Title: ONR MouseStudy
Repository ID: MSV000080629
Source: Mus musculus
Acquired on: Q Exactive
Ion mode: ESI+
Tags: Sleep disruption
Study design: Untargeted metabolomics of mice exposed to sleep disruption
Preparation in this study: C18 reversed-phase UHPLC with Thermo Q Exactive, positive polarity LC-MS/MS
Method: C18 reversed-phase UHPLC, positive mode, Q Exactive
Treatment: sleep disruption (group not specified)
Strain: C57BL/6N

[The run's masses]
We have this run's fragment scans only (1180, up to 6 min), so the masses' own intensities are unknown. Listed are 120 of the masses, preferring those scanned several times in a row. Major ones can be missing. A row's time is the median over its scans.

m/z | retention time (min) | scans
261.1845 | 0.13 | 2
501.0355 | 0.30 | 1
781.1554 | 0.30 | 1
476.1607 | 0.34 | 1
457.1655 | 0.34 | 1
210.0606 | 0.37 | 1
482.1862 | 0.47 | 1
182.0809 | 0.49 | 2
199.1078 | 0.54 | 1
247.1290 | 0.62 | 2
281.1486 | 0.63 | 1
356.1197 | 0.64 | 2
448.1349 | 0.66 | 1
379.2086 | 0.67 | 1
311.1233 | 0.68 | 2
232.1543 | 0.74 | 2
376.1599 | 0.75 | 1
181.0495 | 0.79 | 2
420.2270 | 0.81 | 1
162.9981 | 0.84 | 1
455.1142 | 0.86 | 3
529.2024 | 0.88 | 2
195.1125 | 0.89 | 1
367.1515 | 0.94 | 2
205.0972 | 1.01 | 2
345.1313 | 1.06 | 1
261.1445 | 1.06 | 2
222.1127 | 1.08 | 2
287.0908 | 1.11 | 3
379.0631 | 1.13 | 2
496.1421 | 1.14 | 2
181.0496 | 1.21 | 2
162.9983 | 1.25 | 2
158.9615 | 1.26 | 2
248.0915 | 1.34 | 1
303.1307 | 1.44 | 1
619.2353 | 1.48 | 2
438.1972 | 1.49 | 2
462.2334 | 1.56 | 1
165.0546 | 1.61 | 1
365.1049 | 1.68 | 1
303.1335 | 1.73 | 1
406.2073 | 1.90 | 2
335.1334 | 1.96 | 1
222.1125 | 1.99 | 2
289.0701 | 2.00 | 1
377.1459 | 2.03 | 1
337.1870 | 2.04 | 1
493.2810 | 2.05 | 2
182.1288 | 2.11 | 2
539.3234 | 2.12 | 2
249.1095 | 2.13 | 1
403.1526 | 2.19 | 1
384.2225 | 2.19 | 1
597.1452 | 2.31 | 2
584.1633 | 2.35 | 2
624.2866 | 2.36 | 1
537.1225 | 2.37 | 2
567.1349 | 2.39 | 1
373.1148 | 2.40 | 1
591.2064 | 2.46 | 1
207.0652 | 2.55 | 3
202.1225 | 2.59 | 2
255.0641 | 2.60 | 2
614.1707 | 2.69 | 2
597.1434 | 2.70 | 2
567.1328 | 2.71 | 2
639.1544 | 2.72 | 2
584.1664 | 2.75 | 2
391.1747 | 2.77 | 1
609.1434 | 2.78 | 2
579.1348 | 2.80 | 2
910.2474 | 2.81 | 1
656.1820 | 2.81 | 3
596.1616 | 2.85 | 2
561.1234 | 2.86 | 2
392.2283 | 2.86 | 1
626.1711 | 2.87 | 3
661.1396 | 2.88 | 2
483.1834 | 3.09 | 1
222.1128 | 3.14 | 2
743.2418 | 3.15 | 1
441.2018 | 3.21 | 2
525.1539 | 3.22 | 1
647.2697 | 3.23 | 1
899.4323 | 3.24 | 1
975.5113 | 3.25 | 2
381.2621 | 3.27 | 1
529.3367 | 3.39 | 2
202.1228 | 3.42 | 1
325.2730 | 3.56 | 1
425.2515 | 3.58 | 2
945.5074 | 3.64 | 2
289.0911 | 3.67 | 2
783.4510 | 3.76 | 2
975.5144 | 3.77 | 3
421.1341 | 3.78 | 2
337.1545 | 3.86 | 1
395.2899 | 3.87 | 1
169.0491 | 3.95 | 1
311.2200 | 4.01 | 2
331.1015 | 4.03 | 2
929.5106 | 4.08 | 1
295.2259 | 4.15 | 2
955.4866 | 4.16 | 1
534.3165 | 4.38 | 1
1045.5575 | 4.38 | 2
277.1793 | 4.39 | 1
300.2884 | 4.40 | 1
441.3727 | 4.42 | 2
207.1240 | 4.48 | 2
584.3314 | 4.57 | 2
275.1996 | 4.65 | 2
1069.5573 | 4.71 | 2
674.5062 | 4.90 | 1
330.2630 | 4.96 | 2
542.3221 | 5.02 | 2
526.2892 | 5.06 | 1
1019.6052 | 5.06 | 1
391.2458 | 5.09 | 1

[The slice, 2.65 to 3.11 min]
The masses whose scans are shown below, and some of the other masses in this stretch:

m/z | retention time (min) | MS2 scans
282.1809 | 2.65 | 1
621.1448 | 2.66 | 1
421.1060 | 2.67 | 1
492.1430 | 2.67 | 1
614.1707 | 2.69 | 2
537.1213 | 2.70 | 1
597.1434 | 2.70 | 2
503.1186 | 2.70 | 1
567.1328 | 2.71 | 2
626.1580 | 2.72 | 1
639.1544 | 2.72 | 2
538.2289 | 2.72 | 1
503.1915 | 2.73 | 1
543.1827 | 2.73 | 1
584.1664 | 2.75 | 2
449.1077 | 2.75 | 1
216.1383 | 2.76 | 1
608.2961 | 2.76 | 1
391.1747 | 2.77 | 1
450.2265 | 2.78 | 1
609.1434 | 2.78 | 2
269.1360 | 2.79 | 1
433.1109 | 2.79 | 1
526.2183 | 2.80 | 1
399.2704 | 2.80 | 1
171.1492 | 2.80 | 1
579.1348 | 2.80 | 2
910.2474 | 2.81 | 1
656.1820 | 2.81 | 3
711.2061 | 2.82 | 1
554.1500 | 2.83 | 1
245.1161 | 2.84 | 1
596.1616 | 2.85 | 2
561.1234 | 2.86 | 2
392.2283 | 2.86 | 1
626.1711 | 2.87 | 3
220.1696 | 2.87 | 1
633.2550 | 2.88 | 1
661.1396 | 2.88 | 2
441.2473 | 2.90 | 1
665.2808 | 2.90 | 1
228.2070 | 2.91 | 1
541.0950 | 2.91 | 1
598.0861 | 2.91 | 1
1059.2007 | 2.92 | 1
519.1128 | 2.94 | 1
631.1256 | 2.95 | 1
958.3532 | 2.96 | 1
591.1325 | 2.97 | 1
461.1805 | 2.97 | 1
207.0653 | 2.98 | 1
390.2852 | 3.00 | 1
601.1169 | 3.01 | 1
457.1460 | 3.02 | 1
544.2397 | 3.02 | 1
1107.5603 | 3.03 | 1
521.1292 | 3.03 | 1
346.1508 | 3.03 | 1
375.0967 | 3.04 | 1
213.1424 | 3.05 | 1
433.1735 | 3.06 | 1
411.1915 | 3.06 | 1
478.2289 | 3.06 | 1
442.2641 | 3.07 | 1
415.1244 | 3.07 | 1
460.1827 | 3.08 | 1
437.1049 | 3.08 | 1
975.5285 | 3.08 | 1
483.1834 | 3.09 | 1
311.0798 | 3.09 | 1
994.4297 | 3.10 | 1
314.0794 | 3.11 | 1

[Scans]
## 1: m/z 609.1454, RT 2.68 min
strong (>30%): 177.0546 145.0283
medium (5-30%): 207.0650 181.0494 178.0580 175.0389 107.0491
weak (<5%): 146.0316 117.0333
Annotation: Ion formula probably C27H29O16+.
Peaks:
  107.0491 = C7H7O+
  145.0283 = C9H5O2+
  175.0389 = C10H7O3+
  177.0546 = C10H9O3+
  181.0494 = C9H9O4+
  207.0650 = C11H11O4+

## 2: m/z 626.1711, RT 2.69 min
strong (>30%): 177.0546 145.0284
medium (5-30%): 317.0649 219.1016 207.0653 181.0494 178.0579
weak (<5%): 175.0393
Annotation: Ion C27H32NO16+, likely [M+NH4]+ of C27H28O16; structure open.
Peaks:
  145.0284 = C9H5O2+
  177.0546 = C10H9O3+
  181.0494 = C9H9O4+
  207.0653 = C11H11O4+
  219.1016 = C13H15O3+
  317.0649 = C16H13O7+

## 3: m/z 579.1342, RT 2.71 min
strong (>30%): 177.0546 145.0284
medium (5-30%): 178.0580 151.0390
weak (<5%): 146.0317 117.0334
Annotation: Ion formula probably C26H27O15+.
Peaks:
  117.0334 = C8H5O+
  145.0284 = C9H5O2+
  151.0390 = C8H7O3+
  177.0546 = C10H9O3+

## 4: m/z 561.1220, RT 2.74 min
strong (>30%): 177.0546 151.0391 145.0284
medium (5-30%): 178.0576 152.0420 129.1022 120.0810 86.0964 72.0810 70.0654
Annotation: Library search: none. No confident formula. By mass alone: 129.1022 C6H13N2O+, 120.0810 C8H10N+, 86.0964 C5H12N+, 72.0810 C4H10N+, 70.0654 C4H8N+. Commonly read as 86.0964 (leucine or isoleucine immonium), though other structures fit.

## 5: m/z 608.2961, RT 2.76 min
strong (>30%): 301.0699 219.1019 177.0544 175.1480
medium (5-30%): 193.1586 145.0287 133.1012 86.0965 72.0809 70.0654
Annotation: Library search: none. Formula candidates: C31H47NO9P+ 0.09. By mass alone: 133.1012 C10H13+, 86.0965 C5H12N+, 72.0809 C4H10N+, 70.0654 C4H8N+.

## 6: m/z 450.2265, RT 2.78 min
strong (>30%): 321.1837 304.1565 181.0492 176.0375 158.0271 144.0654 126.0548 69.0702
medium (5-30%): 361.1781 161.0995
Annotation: Ion C19H36N3O7S+, likely [M+H]+ of C19H35N3O7S; structure open.
Peaks:
  69.0702 = C5H9+
  126.0548 = C6H8NO2+
  144.0654 = C6H10NO3+
  158.0271 = C6H8NO2S+
  161.0995 = C8H17OS+
  176.0375 = C6H10NO3S+
  181.0492 = C9H9O4+
  304.1565 = C14H26NO4S+ (C5H10N2O3 lost)
  321.1837 = C14H29N2O4S+ (C5H7NO3 lost)
  361.1781 = C16H29N2O5S+ (C3H7NO2 lost)

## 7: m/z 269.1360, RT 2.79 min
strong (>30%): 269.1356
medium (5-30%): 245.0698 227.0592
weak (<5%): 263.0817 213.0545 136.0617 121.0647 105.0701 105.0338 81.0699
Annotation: Composition C12H22NaO5+; not identified further. Another ion of the same compound would help confirm this.

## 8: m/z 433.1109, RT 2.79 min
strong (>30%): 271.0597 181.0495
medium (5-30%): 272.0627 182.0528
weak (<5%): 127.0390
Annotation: Ion formula probably C21H21O10+. This scan alone may not settle the call.
Peaks:
  127.0390 = C6H7O3+
  181.0495 = C9H9O4+
  271.0597 = C15H11O5+ (C6H10O5 lost)

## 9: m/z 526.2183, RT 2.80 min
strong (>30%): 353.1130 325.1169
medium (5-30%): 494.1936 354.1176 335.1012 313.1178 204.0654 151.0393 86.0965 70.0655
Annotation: Ion formula probably C27H32N3O8+.
Peaks:
  70.0655 = C4H8N+
  86.0965 = C5H12N+
  151.0393 = C8H7O3+
  204.0654 = C11H10NO3+
  313.1178 = C17H17N2O4+
  325.1169 = C18H17N2O4+
  335.1012 = C19H15N2O4+ (C8H17NO4 lost)
  353.1130 = C19H17N2O5+ (C8H15NO3 lost)
  494.1936 = C26H28N3O7+ (CH4O lost)

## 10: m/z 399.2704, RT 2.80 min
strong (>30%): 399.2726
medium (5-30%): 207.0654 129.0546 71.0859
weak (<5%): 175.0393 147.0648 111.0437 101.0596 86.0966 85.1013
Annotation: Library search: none. No confident formula. By mass alone: 86.0966 C5H12N+, 85.1013 C6H13+, 71.0859 C5H11+. Commonly read as 86.0966 (leucine or isoleucine immonium), though other structures fit.

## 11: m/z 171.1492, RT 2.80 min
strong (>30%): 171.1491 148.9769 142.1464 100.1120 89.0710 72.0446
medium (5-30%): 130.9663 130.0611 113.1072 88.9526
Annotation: Ion C9H19N2O+, likely [M+H]+ of C9H18N2O; structure open.
Possible structures for C9H18N2O [M+H]+ (probability):
  3-Cyclohexyl-1,1-dimethylurea, CN(C)C(=O)NC1CCCCC1 32%
  1-Cyclohexyl-3-ethylurea, CCNC(=O)NC1CCCCC1 4%
  none of these 64%
Peaks:
  72.0446 = C3H6NO+ (C6H13N lost)
  89.0710 = C3H9N2O+ (C6H10 lost)
  100.1120 = C6H14N+ (C3H5NO lost)
  113.1072 = C6H13N2+ (C3H6O lost)
  171.1491 = C9H19N2O+ precursor

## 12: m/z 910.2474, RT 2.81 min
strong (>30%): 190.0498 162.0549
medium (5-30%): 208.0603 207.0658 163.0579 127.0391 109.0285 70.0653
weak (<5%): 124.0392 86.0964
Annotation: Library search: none. No confident formula. By mass alone: 127.0391 C6H7O3+, 109.0285 C6H5O2+, 70.0653 C4H8N+. Commonly read as 70.0653 (proline immonium), though other structures fit.

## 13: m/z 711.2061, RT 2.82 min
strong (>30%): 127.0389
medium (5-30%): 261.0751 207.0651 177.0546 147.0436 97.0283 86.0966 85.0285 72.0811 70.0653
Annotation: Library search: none. No confident formula. By mass alone: 86.0966 C5H12N+, 85.0285 C4H5O2+, 72.0811 C4H10N+, 70.0653 C4H8N+. Commonly read as 86.0966 (leucine or isoleucine immonium), 70.0653 (proline immonium), though other structures fit.

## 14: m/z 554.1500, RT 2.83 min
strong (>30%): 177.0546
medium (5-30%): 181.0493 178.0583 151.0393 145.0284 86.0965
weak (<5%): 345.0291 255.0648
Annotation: Ion C24H28NO14+, likely [M+NH4]+ of C24H24O14; structure open.
Possible structures for C24H24O14 [M+NH4]+ (probability):
  COc1cc(C=CC(=O)OC(C(O)C(=O)O)C(O)C(OC(=O)c2ccc(O)c(OC)c2)C(=O)O)ccc1O (in silico) 7%
  COc1cc(C=CC(=O)OC(C(=O)O)C(O)C(O)C(OC(=O)c2ccc(O)c(OC)c2)C(=O)O)ccc1O (in silico) 6%
  none of these 87%
Peaks:
  145.0284 = C9H5O2+
  151.0393 = C8H7O3+
  177.0546 = C10H9O3+
  181.0493 = C9H9O4+

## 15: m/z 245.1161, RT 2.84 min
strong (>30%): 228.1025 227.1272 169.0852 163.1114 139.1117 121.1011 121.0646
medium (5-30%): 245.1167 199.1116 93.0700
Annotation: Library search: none. No confident formula. Precursor loses CH2O2 to 199.1116. By mass alone: 121.1011 C9H13+, 93.0700 C7H9+.

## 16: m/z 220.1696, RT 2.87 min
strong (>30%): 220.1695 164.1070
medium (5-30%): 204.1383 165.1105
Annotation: Ion C14H22NO+, likely [M+H]+ of C14H21NO; structure open.
Peaks:
  164.1070 = C10H14NO+ (C4H8 lost)
  204.1383 = C13H18NO+ (CH4 lost)
  220.1695 = C14H22NO+ precursor

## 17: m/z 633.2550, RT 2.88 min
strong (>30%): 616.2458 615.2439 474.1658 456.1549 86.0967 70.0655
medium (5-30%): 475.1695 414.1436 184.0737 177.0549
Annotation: Ion C33H37N4O9+, likely [M+H]+ of C33H36N4O9; structure open. This scan alone may not settle the call.
Peaks:
  70.0655 = C4H8N+
  86.0967 = C5H12N+
  177.0549 = C10H9O3+
  414.1436 = C24H20N3O4+
  456.1549 = C26H22N3O5+ (C7H15NO4 lost)
  474.1658 = C26H24N3O6+ (C7H13NO3 lost)
  615.2439 = C33H35N4O8+ (H2O lost)

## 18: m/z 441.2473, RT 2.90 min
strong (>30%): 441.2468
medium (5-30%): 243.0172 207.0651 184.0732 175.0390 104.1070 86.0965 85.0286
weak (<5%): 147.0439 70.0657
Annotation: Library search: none. No confident formula. By mass alone: 104.1070 C5H14NO+, 86.0965 C5H12N+, 85.0286 C4H5O2+, 70.0657 C4H8N+. Commonly read as 104.1070 (choline), 70.0657 (proline immonium), though other structures fit.

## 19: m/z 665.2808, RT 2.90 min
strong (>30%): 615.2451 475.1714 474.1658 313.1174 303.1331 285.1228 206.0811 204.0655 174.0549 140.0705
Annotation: Ion formula probably C34H41N4O10+.
Peaks:
  140.0705 = C7H10NO2+
  174.0549 = C10H8NO2+
  204.0655 = C11H10NO3+
  206.0811 = C11H12NO3+
  285.1228 = C16H17N2O3+
  303.1331 = C16H19N2O4+
  313.1174 = C17H17N2O4+
  474.1658 = C26H24N3O6+ (C8H17NO4 lost)
  475.1714 = C23H27N2O9+ (C11H14N2O lost)
  615.2451 = C33H35N4O8+

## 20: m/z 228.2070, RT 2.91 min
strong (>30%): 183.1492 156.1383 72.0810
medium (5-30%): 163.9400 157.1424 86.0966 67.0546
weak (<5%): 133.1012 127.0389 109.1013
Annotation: Ion formula probably C12H26N3O+.
Peaks:
  67.0546 = C5H7+ (C7H19N3O lost)
  72.0810 = C4H10N+ (C8H16N2O lost)
  86.0966 = C5H12N+ (C7H14N2O lost)
  109.1013 = C8H13+ (C4H13N3O lost)
  156.1383 = C9H18NO+ (C3H8N2 lost)
  183.1492 = C10H19N2O+ (C2H7N lost)

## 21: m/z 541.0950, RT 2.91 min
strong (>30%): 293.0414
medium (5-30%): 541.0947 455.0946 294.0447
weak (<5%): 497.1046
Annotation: [M+Na]+ of C24H22O13; probably O=C(O)CC(=O)OCC1OC(Oc2cc(O)c3c(=O)cc(-c4ccc(O)cc4)oc3c2)C(O)C(O)C1O or a near isomer.
Possible structures for C24H22O13 [M+Na]+ (probability):
  O=C(O)CC(=O)OCC1OC(Oc2cc(O)c3c(=O)cc(-c4ccc(O)cc4)oc3c2)C(O)C(O)C1O 16%
  Malonylgenistin, O=C(O)CC(=O)OCC1OC(Oc2cc(O)c3c(=O)c(-c4ccc(O)cc4)coc3c2)C(O)C(O)C1O 6%
  none of these 78%
Peaks:
  293.0414 = C15H10NaO5+
  455.0946 = C21H20NaO10+ (C3H2O3 lost)
  497.1046 = C23H22NaO11+ (CO2 lost)
  541.0947 = C24H22NaO13+ precursor

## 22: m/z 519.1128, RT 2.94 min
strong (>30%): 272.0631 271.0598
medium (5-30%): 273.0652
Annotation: Comes out with scan 21, and the two masses fit one molecule, C24H22O13, as [M+Na]+ there and [M+H]+ here. From this scan alone: Tentatively Malonylgenistin, O=C(O)CC(=O)OCC1OC(Oc2cc(O)c3c(=O)c(-c4ccc(O)cc4)coc3c2)C(O)C(O)C1O or a related isomer (C24H22O13, [M+H]+).
Possible structures (probability):
  Malonylgenistin, O=C(O)CC(=O)OCC1OC(Oc2cc(O)c3c(=O)c(-c4ccc(O)cc4)coc3c2)C(O)C(O)C1O as [M+H]+ 10%
  Pelargonidin 3-O-(6-O-malonyl-glucoside), O=C(O)CC(=O)OCC1OC(Oc2cc3c(O)cc(O)cc3[o+]c2-c2ccc(O)cc2)C(O)C(O)C1O as [M]+ 5%
  none of these 85%
Peaks:
  271.0598 = C15H11O5+

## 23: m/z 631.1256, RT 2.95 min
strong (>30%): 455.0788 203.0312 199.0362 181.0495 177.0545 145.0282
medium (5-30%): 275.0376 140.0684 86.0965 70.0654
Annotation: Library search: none. No confident formula. By mass alone: 86.0965 C5H12N+, 70.0654 C4H8N+. Commonly read as 70.0654 (proline immonium), though other structures fit.

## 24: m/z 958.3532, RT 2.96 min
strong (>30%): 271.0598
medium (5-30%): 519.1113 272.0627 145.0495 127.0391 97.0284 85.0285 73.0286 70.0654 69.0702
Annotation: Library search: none. No confident formula. By mass alone: 127.0391 C6H7O3+, 85.0285 C4H5O2+, 73.0286 C3H5O2+, 70.0654 C4H8N+, 69.0702 C5H9+.

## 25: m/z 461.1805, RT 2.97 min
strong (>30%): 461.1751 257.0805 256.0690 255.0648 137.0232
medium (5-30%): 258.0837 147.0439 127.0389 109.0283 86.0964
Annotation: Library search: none. No confident formula. By mass alone: 86.0964 C5H12N+.

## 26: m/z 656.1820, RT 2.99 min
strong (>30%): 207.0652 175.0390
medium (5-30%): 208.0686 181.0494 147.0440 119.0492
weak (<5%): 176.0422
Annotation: Ion C28H34NO17+, likely [M+NH4]+ of C28H30O17; structure open. Class: Organooxygen compounds.
Peaks:
  119.0492 = C8H7O+
  147.0440 = C9H7O2+
  175.0390 = C10H7O3+
  181.0494 = C9H9O4+
  207.0652 = C11H11O4+

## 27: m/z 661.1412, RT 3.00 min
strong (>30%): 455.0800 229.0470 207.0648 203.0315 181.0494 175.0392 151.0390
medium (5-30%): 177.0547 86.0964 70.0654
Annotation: Comes out with scan 26, and the two masses fit one molecule, C28H30O17, as [M+NH4]+ there and [M+Na]+ here. Going by this scan only: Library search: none. No confident formula. By mass alone: 86.0964 C5H12N+, 70.0654 C4H8N+. Commonly read as 86.0964 (leucine or isoleucine immonium), 70.0654 (proline immonium), though other structures fit.

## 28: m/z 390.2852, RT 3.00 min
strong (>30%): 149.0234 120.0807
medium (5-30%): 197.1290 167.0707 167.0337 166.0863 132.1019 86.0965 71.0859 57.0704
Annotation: Ion formula probably C20H40NO6+. This scan alone may not settle the call.
Peaks:
  57.0704 = C4H9+
  71.0859 = C5H11+
  149.0234 = C8H5O3+
  166.0863 = C9H12NO2+
  167.0337 = C8H7O4+
  167.0707 = C9H11O3+

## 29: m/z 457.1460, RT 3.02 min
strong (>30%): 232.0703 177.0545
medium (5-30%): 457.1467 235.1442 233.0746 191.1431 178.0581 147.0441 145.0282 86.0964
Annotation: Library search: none. Formula candidates: C20H29N2O6S2+ 0.15. By mass alone: 86.0964 C5H12N+. Commonly read as 86.0964 (leucine or isoleucine immonium), though other structures fit.

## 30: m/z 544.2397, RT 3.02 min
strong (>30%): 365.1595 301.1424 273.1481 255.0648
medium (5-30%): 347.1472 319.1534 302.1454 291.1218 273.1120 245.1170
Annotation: Ion formula probably C25H38NO12+.
Peaks:
  245.1170 = C15H17O3+
  255.0648 = C15H11O4+
  273.1120 = C16H17O4+
  273.1481 = C17H21O3+
  291.1218 = C16H19O5+
  301.1424 = C18H21O4+
  319.1534 = C18H23O5+
  347.1472 = C19H23O6+ (C6H15NO6 lost)
  365.1595 = C19H25O7+ (C6H13NO5 lost)

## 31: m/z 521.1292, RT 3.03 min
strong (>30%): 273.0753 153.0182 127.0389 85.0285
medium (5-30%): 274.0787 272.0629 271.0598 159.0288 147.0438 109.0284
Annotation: Tentatively O=C(O)CC(=O)OCC1OC(Oc2cc(O)c3c(c2)OC(c2ccc(O)cc2)CC3=O)C(O)C(O)C1O or a related isomer (C24H24O13, [M+H]+). Class: Flavonoids.
Possible structures for C24H24O13 [M+H]+ (probability):
  O=C(O)CC(=O)OCC1OC(Oc2cc(O)c3c(c2)OC(c2ccc(O)cc2)CC3=O)C(O)C(O)C1O 18%
  none of these 82%
Peaks:
  85.0285 = C4H5O2+
  109.0284 = C6H5O2+
  127.0389 = C6H7O3+
  147.0438 = C9H7O2+
  153.0182 = C7H5O4+
  159.0288 = C6H7O5+
  271.0598 = C15H11O5+
  273.0753 = C15H13O5+

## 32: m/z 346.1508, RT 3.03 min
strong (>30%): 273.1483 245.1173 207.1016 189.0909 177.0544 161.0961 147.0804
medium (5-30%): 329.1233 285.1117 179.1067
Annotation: Ion C15H24NO8+, likely [M+NH4]+ of C15H20O8; structure open. This scan alone may not settle the call.
Peaks:
  147.0804 = C10H11O+ (C5H13NO7 lost)
  161.0961 = C11H13O+ (C4H11NO7 lost)
  177.0544 = C10H9O3+
  179.1067 = C11H15O2+ (C4H9NO6 lost)
  189.0909 = C12H13O2+
  207.1016 = C12H15O3+ (C3H9NO5 lost)
  329.1233 = C15H21O8+ (NH3 lost)

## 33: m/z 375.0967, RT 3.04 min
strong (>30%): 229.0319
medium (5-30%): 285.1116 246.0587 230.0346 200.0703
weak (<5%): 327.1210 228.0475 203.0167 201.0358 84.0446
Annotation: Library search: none. Formula candidates: C13H19N4O7S+ 0.14.

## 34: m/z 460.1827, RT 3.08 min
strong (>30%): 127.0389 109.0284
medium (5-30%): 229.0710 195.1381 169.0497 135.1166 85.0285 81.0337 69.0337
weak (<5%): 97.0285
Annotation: Ion C20H30NO11+, likely [M+NH4]+ of C20H26O11; structure open.
Peaks:
  69.0337 = C4H5O+
  81.0337 = C5H5O+
  85.0285 = C4H5O2+
  97.0285 = C5H5O2+
  109.0284 = C6H5O2+
  127.0389 = C6H7O3+
  135.1166 = C10H15+
  169.0497 = C8H9O4+
  195.1381 = C12H19O2+
  229.0710 = C10H13O6+

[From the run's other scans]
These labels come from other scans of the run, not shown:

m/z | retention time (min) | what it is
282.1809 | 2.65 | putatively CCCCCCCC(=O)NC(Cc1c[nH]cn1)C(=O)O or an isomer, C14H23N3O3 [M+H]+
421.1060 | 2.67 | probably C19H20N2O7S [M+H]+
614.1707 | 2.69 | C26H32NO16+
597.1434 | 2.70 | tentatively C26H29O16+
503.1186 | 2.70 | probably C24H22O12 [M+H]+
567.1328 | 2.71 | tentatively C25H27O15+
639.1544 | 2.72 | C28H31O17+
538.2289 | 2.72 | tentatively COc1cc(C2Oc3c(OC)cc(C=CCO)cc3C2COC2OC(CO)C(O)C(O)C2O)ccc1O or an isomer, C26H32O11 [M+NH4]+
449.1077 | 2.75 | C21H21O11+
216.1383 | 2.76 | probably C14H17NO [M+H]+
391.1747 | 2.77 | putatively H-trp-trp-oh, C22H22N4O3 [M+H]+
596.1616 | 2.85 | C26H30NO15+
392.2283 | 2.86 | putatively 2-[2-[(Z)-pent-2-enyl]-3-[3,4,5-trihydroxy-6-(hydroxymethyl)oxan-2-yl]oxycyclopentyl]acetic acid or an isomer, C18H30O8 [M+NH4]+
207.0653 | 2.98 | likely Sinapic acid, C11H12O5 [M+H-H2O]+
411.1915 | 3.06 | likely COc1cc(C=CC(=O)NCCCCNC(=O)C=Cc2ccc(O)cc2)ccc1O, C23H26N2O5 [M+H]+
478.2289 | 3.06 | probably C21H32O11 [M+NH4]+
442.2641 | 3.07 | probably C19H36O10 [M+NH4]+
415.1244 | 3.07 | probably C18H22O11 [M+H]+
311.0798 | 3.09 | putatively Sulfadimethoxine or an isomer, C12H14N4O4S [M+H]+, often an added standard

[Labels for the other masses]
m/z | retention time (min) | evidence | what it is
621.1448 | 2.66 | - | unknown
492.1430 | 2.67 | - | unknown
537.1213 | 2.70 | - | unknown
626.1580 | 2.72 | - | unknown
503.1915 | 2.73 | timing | probably [M+H-H2O]+ of the molecule that gives 538.2289 (C26H32O11)
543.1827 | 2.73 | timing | probably [M+Na]+ of the molecule that gives 538.2289 (C26H32O11)
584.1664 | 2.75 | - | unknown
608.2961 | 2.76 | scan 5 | unknown
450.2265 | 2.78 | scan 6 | probably C19H35N3O7S [M+H]+
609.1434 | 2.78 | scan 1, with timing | probably [M+H]+ of the molecule that gives 626.1711 (C27H28O16)
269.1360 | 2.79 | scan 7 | probably C12H22NaO5+
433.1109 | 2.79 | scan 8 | tentatively C21H21O10+
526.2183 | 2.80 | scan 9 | tentatively C27H32N3O8+
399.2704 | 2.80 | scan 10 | unknown
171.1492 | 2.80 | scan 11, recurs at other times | probably C9H18N2O [M+H]+ (perhaps background, or a peak's tail)
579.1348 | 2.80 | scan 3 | tentatively C26H27O15+
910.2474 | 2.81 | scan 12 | unknown
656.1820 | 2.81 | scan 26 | probably C28H30O17 [M+NH4]+
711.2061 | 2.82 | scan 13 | unknown
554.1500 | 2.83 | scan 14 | probably C24H24O14 [M+NH4]+
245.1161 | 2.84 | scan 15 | unknown
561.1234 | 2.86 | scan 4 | unknown
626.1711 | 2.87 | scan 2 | probably C27H28O16 [M+NH4]+
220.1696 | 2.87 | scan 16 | probably C14H21NO [M+H]+
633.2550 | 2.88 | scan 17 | probably C33H36N4O9 [M+H]+
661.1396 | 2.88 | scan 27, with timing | probably [M+Na]+ of the molecule that gives 656.1820 (C28H30O17)
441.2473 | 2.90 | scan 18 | unknown
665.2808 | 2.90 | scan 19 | tentatively C34H41N4O10+
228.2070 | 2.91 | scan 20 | tentatively C12H26N3O+
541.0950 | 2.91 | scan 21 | likely O=C(O)CC(=O)OCC1OC(Oc2cc(O)c3c(=O)cc(-c4ccc(O)cc4)oc3c2)C(O)C(O)C1O or an isomer, C24H22O13 [M+Na]+
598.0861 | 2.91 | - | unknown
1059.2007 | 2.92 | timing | probably [2M+Na]+ of the molecule that gives 541.0950 (C24H22O13)
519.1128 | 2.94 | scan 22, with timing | tentatively Malonylgenistin or an isomer, C24H22O13 [M+H]+, though it may just be [M+H]+ of the molecule that gives 541.0950 (C24H22O13)
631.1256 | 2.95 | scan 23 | unknown
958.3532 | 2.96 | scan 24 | unknown
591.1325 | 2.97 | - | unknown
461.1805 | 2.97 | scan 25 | unknown
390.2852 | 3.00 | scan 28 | tentatively C20H40NO6+
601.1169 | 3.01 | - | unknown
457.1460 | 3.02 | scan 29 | unknown
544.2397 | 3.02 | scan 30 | tentatively C25H38NO12+
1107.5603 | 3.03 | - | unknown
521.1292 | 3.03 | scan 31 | tentatively O=C(O)CC(=O)OCC1OC(Oc2cc(O)c3c(c2)OC(c2ccc(O)cc2)CC3=O)C(O)C(O)C1O or an isomer, C24H24O13 [M+H]+
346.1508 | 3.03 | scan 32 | probably C15H20O8 [M+NH4]+
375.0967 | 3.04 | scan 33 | unknown
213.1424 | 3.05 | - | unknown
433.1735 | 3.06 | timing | probably [M+Na]+ of the molecule that gives 411.1915 (C23H26N2O5)
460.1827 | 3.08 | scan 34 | probably C20H26O11 [M+NH4]+
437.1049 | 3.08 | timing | probably [M+Na]+ of the molecule that gives 415.1244 (C18H22O11)
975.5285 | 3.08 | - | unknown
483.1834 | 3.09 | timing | probably [M+Na]+ of the molecule that gives 478.2289 (C21H32O11)
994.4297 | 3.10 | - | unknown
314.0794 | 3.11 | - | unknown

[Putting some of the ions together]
- At 2.72 min, 3 masses probably come from one molecule, tentatively COc1cc(C2Oc3c(OC)cc(C=CCO)cc3C2COC2OC(CO)C(O)C(O)C2O)ccc1O or an isomer (C26H32O11): 538.2289 [M+NH4]+, 543.1827 [M+Na]+ and 503.1915 [M+H-H2O]+.
- At 2.81 min, 2 masses probably come from one molecule, C28H30O17: 656.1820 [M+NH4]+ and 661.1396 [M+Na]+.
- At 2.87 min, 2 masses probably come from one molecule, C27H28O16: 626.1711 [M+NH4]+ and 609.1434 [M+H]+.
- At 2.91 min, 2 masses probably come from one molecule, likely O=C(O)CC(=O)OCC1OC(Oc2cc(O)c3c(=O)cc(-c4ccc(O)cc4)oc3c2)C(O)C(O)C1O or an isomer (C24H22O13): 541.0950 [M+Na]+ and 1059.2007 [2M+Na]+.
- At 3.06 min, 2 masses probably come from one molecule, likely COc1cc(C=CC(=O)NCCCCNC(=O)C=Cc2ccc(O)cc2)ccc1O (C23H26N2O5): 411.1915 [M+H]+ and 433.1735 [M+Na]+.
- At 3.06 min, 2 masses probably come from one molecule, C21H32O11: 478.2289 [M+NH4]+ and 483.1834 [M+Na]+.
- At 3.07 min, 2 masses probably come from one molecule, C18H22O11: 415.1244 [M+H]+ and 437.1049 [M+Na]+.